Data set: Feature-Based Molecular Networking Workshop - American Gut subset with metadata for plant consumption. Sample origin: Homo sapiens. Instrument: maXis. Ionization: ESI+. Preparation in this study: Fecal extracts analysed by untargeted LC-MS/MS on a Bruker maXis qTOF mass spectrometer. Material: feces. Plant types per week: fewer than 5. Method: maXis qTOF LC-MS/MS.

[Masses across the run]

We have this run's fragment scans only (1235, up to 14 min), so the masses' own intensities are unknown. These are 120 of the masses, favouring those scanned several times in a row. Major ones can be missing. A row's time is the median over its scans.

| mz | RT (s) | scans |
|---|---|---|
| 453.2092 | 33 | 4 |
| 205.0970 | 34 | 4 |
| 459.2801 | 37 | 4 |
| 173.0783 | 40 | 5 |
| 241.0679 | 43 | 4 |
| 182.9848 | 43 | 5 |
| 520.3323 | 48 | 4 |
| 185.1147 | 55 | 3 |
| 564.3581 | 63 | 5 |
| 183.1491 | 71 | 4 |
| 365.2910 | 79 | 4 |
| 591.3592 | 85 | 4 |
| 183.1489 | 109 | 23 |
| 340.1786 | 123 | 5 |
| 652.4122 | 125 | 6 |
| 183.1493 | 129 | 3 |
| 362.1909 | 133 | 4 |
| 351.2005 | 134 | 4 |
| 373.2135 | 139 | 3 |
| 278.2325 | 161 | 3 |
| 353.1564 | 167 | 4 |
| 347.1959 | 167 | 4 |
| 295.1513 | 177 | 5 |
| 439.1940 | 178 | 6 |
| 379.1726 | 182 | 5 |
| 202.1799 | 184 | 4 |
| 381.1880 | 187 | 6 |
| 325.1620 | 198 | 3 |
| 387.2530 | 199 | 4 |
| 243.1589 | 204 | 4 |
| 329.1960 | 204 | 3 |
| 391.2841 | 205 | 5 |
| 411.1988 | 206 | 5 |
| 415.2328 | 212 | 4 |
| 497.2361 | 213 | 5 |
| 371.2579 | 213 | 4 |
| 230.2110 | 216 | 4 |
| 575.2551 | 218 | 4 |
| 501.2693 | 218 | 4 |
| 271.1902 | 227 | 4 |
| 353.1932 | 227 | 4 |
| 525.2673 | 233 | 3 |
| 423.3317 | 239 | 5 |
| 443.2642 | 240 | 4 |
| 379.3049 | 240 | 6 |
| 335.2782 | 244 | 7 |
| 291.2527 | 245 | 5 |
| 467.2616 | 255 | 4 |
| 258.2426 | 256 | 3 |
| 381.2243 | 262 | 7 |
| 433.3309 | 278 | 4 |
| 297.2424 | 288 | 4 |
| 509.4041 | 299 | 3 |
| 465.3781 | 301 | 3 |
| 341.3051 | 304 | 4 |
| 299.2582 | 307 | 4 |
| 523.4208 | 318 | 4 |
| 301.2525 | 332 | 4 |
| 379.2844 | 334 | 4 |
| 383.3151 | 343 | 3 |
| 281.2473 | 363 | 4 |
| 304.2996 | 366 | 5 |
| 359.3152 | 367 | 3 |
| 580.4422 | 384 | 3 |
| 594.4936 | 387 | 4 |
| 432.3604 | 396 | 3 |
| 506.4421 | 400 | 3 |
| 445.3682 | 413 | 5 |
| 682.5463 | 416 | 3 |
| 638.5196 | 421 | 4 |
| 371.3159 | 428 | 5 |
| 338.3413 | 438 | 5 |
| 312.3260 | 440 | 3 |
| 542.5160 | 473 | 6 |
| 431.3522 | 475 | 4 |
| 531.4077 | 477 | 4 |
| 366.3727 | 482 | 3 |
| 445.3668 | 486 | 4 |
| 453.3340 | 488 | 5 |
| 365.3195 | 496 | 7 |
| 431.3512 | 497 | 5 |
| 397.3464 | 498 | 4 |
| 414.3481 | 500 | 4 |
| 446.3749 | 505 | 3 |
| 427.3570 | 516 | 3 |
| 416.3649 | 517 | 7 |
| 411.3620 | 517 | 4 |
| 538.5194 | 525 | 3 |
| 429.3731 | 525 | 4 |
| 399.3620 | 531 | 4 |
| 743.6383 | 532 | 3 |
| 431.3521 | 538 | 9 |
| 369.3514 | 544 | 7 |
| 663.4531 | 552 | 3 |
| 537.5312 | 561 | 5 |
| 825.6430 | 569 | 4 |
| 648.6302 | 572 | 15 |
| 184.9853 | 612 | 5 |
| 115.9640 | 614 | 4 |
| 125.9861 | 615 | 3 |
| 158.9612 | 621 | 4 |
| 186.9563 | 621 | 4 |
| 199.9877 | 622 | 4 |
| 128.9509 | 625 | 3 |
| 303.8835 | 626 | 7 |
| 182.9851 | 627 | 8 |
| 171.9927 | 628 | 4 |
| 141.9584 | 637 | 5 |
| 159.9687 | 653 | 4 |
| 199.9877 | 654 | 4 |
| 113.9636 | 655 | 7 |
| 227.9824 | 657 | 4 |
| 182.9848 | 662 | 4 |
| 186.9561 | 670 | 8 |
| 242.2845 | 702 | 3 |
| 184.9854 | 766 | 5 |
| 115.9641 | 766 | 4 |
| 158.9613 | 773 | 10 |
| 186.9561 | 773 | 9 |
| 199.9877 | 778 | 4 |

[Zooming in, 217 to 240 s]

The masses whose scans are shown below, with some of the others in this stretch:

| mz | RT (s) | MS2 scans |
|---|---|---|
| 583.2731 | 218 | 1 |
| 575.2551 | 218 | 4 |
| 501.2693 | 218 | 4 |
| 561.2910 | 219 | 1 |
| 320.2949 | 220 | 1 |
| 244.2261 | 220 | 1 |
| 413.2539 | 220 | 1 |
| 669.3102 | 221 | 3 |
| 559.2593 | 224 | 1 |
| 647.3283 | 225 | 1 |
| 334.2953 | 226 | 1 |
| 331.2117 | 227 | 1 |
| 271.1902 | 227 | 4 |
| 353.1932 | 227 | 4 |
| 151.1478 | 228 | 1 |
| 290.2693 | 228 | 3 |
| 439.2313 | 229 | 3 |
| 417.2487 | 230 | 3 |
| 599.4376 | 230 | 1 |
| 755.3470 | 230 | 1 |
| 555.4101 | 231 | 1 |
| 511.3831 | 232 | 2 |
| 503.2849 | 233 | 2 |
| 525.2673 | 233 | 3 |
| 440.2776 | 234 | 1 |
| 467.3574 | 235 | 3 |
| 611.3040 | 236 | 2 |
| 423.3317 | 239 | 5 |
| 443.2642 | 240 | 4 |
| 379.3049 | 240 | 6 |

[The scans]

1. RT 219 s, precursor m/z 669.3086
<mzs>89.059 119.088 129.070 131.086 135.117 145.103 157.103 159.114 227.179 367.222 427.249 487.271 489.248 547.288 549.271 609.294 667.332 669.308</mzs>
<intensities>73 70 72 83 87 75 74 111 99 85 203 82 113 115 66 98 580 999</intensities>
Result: Best ion formula, uncertain: C31H50NaO14+. A better scan would help confirm this.

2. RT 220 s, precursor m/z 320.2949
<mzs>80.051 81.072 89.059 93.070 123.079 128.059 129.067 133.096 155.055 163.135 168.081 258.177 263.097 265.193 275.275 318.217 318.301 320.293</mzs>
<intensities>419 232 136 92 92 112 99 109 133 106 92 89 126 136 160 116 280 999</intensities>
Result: Losses from the precursor: CH3NO to 275.275. Small ions: 93.070 C7H9+.

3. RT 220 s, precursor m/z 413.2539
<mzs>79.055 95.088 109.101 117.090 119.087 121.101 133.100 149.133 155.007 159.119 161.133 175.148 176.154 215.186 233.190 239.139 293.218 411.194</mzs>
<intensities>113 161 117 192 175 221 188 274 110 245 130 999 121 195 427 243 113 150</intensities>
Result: Small ions: 161.133 C12H17+, 149.133 C11H17+, 121.101 C9H13+, 109.101 C8H13+. Candidate ion formulas, none certain: C23H33N4O3+ 0.18.

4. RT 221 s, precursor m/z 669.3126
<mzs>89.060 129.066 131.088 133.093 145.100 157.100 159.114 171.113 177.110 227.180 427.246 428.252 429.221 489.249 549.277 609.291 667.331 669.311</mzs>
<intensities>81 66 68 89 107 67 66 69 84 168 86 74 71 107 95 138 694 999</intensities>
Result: Losses from the precursor: C2H4O2 to 609.291, C6H12O6 to 489.249. Small ions: 171.113 C8H15N2O2+, 129.066 C5H9N2O2+, 89.060 C4H9O2+.

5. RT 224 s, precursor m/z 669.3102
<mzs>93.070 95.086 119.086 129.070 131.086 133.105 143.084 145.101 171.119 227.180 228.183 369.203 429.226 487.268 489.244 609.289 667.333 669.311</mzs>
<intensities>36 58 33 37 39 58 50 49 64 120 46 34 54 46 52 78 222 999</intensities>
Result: Best ion formula, uncertain: C31H50NaO14+.
Fragment ions:
- 669.311: C31H50NaO14+ precursor
- 489.244: C25H38NaO8+ (C6H12O6 lost)
- 429.226: C23H34NaO6+
- 369.203: C21H30NaO4+
- 227.180: C17H23+
- 145.101: C11H13+
- 131.086: C10H11+
- 129.070: C10H9+
- 119.086: C9H11+
- 95.086: C7H11+
- 93.070: C7H9+

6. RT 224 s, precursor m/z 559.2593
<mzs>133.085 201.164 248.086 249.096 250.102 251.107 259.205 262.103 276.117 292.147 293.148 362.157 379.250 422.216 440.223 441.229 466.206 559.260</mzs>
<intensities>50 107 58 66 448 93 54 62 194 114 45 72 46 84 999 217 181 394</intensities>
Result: Ion C33H36FN2O5+, likely [M+H]+ of C33H35FN2O5; structure open. Class: Pyrroles.
Fragment ions:
- 559.260: C33H36FN2O5+ precursor
- 466.206: C30H27FN2O2+•
- 441.229: C29H31NO3+•
- 292.147: C17H21FO3+•
- 262.103: C18H13FN+
- 259.205: C18H27O+
- 250.102: C17H13FN+
- 248.086: C17H11FN+
- 201.164: C15H21+

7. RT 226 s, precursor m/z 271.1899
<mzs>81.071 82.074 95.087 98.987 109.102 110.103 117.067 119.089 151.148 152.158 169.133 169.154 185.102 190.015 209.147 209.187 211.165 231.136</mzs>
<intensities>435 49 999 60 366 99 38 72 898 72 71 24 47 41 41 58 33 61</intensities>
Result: Ion C15H27O4+, likely [M+H]+ of C15H26O4; structure open. A better scan would help confirm this.
Fragment ions:
- 151.148: C11H19+ (C4H8O4 lost)
- 109.102: C8H13+ (C7H14O4 lost)
- 81.071: C6H9+ (C9H18O4 lost)

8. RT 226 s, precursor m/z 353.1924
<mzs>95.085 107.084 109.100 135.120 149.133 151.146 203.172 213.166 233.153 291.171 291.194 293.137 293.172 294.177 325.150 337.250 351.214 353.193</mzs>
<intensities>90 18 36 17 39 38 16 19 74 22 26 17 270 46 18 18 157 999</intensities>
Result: Losses from the precursor: C2H4O2 to 293.172. Small ions: 149.133 C11H17+, 95.085 C7H11+.

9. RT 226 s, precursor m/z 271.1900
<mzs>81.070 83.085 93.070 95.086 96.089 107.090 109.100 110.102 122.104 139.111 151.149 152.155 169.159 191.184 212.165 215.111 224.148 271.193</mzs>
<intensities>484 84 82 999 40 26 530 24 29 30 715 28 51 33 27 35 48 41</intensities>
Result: Ion C15H27O4+, likely [M+H]+ of C15H26O4; structure open.
Fragment ions:
- 271.193: C15H27O4+ precursor
- 169.159: C11H21O+ (C4H6O3 lost)
- 151.149: C11H19+ (C4H8O4 lost)
- 109.100: C8H13+ (C7H14O4 lost)
- 95.086: C7H11+ (C8H16O4 lost)
- 93.070: C7H9+ (C8H18O4 lost)
- 83.085: C6H11+ (C9H16O4 lost)
- 81.070: C6H9+ (C9H18O4 lost)

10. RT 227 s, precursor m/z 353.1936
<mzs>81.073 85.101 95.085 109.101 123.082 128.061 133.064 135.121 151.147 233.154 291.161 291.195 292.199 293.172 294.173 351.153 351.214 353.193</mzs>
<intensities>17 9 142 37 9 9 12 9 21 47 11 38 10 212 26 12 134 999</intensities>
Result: Losses from the precursor: C2H4O2 to 293.172. Small ions: 109.101 C8H13+, 95.085 C7H11+.

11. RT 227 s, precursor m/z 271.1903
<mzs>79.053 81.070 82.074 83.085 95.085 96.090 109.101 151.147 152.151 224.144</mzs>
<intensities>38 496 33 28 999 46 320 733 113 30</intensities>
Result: Ion C15H27O4+, likely [M+H]+ of C15H26O4; structure open.
Fragment ions:
- 151.147: C11H19+ (C4H8O4 lost)
- 109.101: C8H13+ (C7H14O4 lost)
- 95.085: C7H11+ (C8H16O4 lost)
- 81.070: C6H9+ (C9H18O4 lost)

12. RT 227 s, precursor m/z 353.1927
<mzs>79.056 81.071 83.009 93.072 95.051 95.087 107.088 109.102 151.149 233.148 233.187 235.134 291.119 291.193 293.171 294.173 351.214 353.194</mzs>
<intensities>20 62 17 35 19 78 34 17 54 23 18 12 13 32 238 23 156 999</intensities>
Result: Losses from the precursor: C2H4O2 to 293.171. Small ions: 109.102 C8H13+.

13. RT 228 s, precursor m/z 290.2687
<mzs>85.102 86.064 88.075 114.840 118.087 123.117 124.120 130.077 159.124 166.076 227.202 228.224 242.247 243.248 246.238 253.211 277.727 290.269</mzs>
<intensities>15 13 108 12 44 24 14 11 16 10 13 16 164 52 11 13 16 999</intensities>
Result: Best ion formula, uncertain: C16H36NO3+.
Fragment ions:
- 290.269: C16H36NO3+ precursor
- 242.247: C15H32NO+ (CH4O2 lost)
- 123.117: C9H15+
- 118.087: C5H12NO2+ (C11H24O lost)
- 88.075: C4H10NO+
- 85.102: C6H13+
Structure candidates for C16H36NO3 [M]+, most likely first:
- 43% dodecyl-hydroxy-bis(2-hydroxyethyl)azanium, CCCCCCCCCCCC[N+](O)(CCO)CCO
- 57% not listed

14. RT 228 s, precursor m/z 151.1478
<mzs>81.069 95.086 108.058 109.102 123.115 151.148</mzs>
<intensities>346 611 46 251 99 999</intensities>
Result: Composition C11H19+; not identified further.
Fragment ions:
- 151.148: C11H19+ precursor
- 109.102: C8H13+ (C3H6 lost)
- 95.086: C7H11+ (C4H8 lost)

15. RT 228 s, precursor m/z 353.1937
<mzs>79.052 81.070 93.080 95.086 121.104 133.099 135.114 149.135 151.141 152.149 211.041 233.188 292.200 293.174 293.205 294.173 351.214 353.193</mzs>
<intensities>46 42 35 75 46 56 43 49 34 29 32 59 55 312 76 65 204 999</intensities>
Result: Ion C17H30NaO6+, likely [M+Na]+ of C17H30O6; structure open. A better scan would help confirm this.
Fragment ions:
- 353.193: C17H30NaO6+ precursor
- 293.174: C17H25O4+
- 233.188: C14H26NaO+ (C3H4O5 lost)
- 95.086: C7H11+
- 81.070: C6H9+
Structure candidates for C17H30O6 [M+Na]+, most likely first:
- 9% (3,7-diacetyloxy-2,8-dimethylnonan-5-yl) acetate, CC(=O)OC(CC(OC(C)=O)C(C)C)CC(OC(C)=O)C(C)C
- 9% 2,2-bis(acetyloxymethyl)nonyl acetate, CCCCCCCC(COC(C)=O)(COC(C)=O)COC(C)=O
- 82% not listed

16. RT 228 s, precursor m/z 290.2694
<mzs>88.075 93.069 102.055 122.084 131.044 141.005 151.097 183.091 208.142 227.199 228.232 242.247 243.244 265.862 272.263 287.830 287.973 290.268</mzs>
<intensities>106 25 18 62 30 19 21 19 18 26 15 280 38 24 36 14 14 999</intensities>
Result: Best ion formula, uncertain: C16H36NO3+. A better scan would help confirm this.
Fragment ions:
- 290.268: C16H36NO3+ precursor
- 242.247: C15H32NO+ (CH4O2 lost)
- 228.232: C14H30NO+ (C2H6O2 lost)
- 102.055: C4H8NO2+
- 88.075: C4H10NO+

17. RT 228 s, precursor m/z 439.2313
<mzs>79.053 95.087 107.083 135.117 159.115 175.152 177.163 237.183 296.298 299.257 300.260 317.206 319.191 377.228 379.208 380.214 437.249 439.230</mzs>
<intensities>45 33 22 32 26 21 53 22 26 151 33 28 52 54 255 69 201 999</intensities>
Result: Ion C21H36NaO8+, likely [M+Na]+ of C21H36O8; structure open.
Fragment ions:
- 439.230: C21H36NaO8+ precursor
- 379.208: C19H32NaO6+ (C2H4O2 lost)
- 319.191: C19H27O4+
- 299.257: C18H35O3+ (C3HNaO5 lost)
- 237.183: C13H26NaO2+
- 177.163: C13H21+
- 135.117: C10H15+

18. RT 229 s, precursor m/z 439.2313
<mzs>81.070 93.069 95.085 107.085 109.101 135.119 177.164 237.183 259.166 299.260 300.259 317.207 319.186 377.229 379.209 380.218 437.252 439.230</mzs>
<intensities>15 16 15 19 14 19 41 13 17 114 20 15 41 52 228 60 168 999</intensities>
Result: Ion C21H36NaO8+, likely [M+Na]+ of C21H36O8; structure open.
Fragment ions:
- 439.230: C21H36NaO8+ precursor
- 380.218: C21H32O6+•
- 379.209: C19H32NaO6+ (C2H4O2 lost)
- 377.229: C20H34NaO5+ (CH2O3 lost)
- 317.207: C18H30NaO3+ (C3H6O5 lost)
- 237.183: C13H26NaO2+
- 177.164: C13H21+
- 109.101: C8H13+
- 107.085: C8H11+
- 95.085: C7H11+
- 81.070: C6H9+

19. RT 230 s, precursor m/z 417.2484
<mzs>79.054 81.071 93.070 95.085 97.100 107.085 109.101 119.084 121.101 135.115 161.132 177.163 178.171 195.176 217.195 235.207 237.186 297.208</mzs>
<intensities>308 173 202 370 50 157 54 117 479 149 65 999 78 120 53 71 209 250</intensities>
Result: Elutes with scan 17, and the two masses fit one molecule, C21H36O8, as [M+Na]+ there and [M+H]+ here. So this ion is probably C21H37O8+.
Fragment ions:
- 217.195: C16H25+
- 177.163: C13H21+
- 161.132: C12H17+
- 121.101: C9H13+
- 109.101: C8H13+
- 107.085: C8H11+
- 95.085: C7H11+
- 93.070: C7H9+
- 79.054: C6H7+

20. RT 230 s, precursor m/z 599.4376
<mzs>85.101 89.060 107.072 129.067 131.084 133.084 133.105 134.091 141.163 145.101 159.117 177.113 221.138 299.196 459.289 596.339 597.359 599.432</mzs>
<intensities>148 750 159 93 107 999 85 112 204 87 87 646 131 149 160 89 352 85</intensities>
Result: Small ions: 159.117 C12H15+, 145.101 C11H13+, 89.060 C4H9O2+, 85.101 C6H13+. Often a marker: 89.060 (polyethylene glycol unit); isomers are possible.

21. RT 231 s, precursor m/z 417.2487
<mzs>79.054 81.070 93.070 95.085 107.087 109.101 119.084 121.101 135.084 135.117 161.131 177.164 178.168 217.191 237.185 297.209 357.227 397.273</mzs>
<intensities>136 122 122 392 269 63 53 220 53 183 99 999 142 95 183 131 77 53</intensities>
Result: Elutes with scan 17, and the two masses fit one molecule, C21H36O8, as [M+Na]+ there and [M+H]+ here. So this ion is probably C21H37O8+.
Fragment ions:
- 237.185: C15H25O2+ (C6H12O6 lost)
- 177.164: C13H21+
- 135.117: C10H15+
- 121.101: C9H13+
- 109.101: C8H13+
- 95.085: C7H11+
- 93.070: C7H9+
- 81.070: C6H9+
- 79.054: C6H7+

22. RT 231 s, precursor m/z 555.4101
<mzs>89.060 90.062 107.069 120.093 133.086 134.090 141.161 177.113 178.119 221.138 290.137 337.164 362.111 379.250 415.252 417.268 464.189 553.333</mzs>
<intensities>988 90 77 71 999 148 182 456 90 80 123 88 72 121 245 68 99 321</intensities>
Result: Ion C28H59O10+, likely [M+H]+ of C28H58O10; structure open.
Fragment ions:
- 415.252: C18H39O10+ (C10H20 lost)
- 221.138: C10H21O5+
- 177.113: C8H17O4+
- 133.086: C6H13O3+
- 107.069: C4H11O3+
- 89.060: C4H9O2+
Structure candidates for C28H58O10 [M+H]+, most likely first:
- 21% CCCCCCCCCCOCCOCCOCCOCCOCCOCCOCCOCCOCCO
- 4% CC(C)CCCCCCCOCCOCCOCCOCCOCCOCCOCCOCCOCCO
- 3% CCCCCCCCC(C)OCCOCCOCCOCCOCCOCCOCCOCCOCCO (in silico)
- 72% not listed

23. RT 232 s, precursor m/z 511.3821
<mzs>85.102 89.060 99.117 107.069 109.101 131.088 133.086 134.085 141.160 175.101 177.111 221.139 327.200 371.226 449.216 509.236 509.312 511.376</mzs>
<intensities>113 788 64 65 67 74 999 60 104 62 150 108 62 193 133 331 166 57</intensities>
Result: Ion C26H55O9+, likely [M+H]+ of C26H54O9; structure open. Class: Organooxygen compounds.
Fragment ions:
- 221.139: C10H21O5+
- 133.086: C6H13O3+
- 109.101: C8H13+
- 99.117: C7H15+
- 89.060: C4H9O2+
- 85.102: C6H13+

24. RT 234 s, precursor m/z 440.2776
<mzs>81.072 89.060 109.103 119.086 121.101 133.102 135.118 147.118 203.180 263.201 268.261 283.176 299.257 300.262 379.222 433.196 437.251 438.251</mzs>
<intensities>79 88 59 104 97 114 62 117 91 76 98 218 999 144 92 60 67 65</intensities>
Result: Level 3: LPE 15:0 | C20H42NO7P | [M+H]+. Branching and the place of the chain on the backbone are not determined.
Fragment ions:
- 299.257: C18H35O3+ (C2H8NO4P lost)
- 263.201: C17H27O2+
- 147.118: C11H15+
- 135.118: C10H15+
- 121.101: C9H13+
- 119.086: C9H11+
- 89.060: C4H9O2+

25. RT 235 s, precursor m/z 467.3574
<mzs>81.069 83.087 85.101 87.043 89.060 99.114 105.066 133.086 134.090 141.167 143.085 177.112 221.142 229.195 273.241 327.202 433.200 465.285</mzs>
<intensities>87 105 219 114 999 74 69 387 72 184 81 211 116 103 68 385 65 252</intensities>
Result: Ion C24H51O8+, likely [M+H]+ of C24H50O8; structure open.
Fragment ions:
- 327.202: C14H31O8+ (C10H20 lost)
- 229.195: C17H25+
- 177.112: C8H17O4+
- 143.085: C11H11+
- 133.086: C6H13O3+
- 89.060: C4H9O2+
- 87.043: C4H7O2+
- 85.101: C6H13+
Structure candidates for C24H50O8 [M+H]+, most likely first:
- 16% CCCCCCCCCCOCCOCCOCCOCCOCCOCCOCCO
- 84% not listed

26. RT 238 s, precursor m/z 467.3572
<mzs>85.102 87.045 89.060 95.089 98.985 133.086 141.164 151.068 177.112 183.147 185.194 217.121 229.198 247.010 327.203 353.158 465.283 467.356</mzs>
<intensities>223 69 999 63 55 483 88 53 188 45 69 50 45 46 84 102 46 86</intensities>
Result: Ion C24H51O8+, likely [M+H]+ of C24H50O8; structure open. Class: Organooxygen compounds. A better scan would help confirm this.
Fragment ions:
- 467.356: C24H51O8+ precursor
- 177.112: C8H17O4+
- 141.164: C10H21+
- 133.086: C6H13O3+
- 89.060: C4H9O2+
- 87.045: C4H7O2+
Structure candidates for C24H50O8 [M+H]+, most likely first:
- 15% CCCCCCCCCCOCCOCCOCCOCCOCCOCCOCCO
- 85% not listed

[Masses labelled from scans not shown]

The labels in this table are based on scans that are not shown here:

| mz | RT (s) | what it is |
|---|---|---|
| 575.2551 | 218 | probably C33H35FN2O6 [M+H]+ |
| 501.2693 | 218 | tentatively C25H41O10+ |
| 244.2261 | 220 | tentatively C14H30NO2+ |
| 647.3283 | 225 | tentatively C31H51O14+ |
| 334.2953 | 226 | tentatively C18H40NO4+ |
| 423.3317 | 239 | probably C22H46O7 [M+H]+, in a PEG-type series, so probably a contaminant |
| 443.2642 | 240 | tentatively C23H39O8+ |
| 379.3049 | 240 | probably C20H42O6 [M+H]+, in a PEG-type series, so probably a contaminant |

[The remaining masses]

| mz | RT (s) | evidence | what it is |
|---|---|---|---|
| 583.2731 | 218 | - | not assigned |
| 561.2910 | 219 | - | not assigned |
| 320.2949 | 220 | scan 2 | not assigned |
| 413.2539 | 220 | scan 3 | not assigned |
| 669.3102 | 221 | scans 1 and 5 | tentatively C31H50NaO14+ |
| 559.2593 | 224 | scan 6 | probably C33H35FN2O5 [M+H]+ |
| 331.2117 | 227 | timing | probably [M+H]+ of the molecule that gives 353.1932 (C17H30O6) |
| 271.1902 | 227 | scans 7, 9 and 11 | probably C15H26O4 [M+H]+ |
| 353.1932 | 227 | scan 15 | probably C17H30O6 [M+Na]+ |
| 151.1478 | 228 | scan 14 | C11H19+ |
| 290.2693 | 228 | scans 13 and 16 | tentatively C16H36NO3+ |
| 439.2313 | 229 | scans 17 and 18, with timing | probably [M+Na]+ of the molecule that gives 417.2487 (C21H36O8) |
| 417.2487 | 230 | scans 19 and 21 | probably C21H36O8 [M+H]+ |
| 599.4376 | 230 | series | probably a PEG-type polymer or detergent, one of a series 44.026 Da apart in neutral mass |
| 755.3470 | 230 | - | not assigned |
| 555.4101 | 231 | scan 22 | probably C28H58O10 [M+H]+, in a PEG-type series, so probably a contaminant |
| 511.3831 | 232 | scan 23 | probably C26H54O9 [M+H]+, in a PEG-type series, so probably a contaminant |
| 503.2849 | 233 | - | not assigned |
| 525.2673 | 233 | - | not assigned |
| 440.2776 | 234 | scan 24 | LPE 15:0, C20H42NO7P [M+H]+ |
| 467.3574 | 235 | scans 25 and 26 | probably C24H50O8 [M+H]+, in a PEG-type series, so probably a contaminant |
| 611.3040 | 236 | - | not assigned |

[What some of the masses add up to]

- At 227 s, 2 masses probably come from one molecule, C17H30O6: 353.1932 [M+Na]+ and 331.2117 [M+H]+.
- At 230 s, 2 masses probably come from one molecule, C21H36O8: 417.2487 [M+H]+ and 439.2313 [M+Na]+.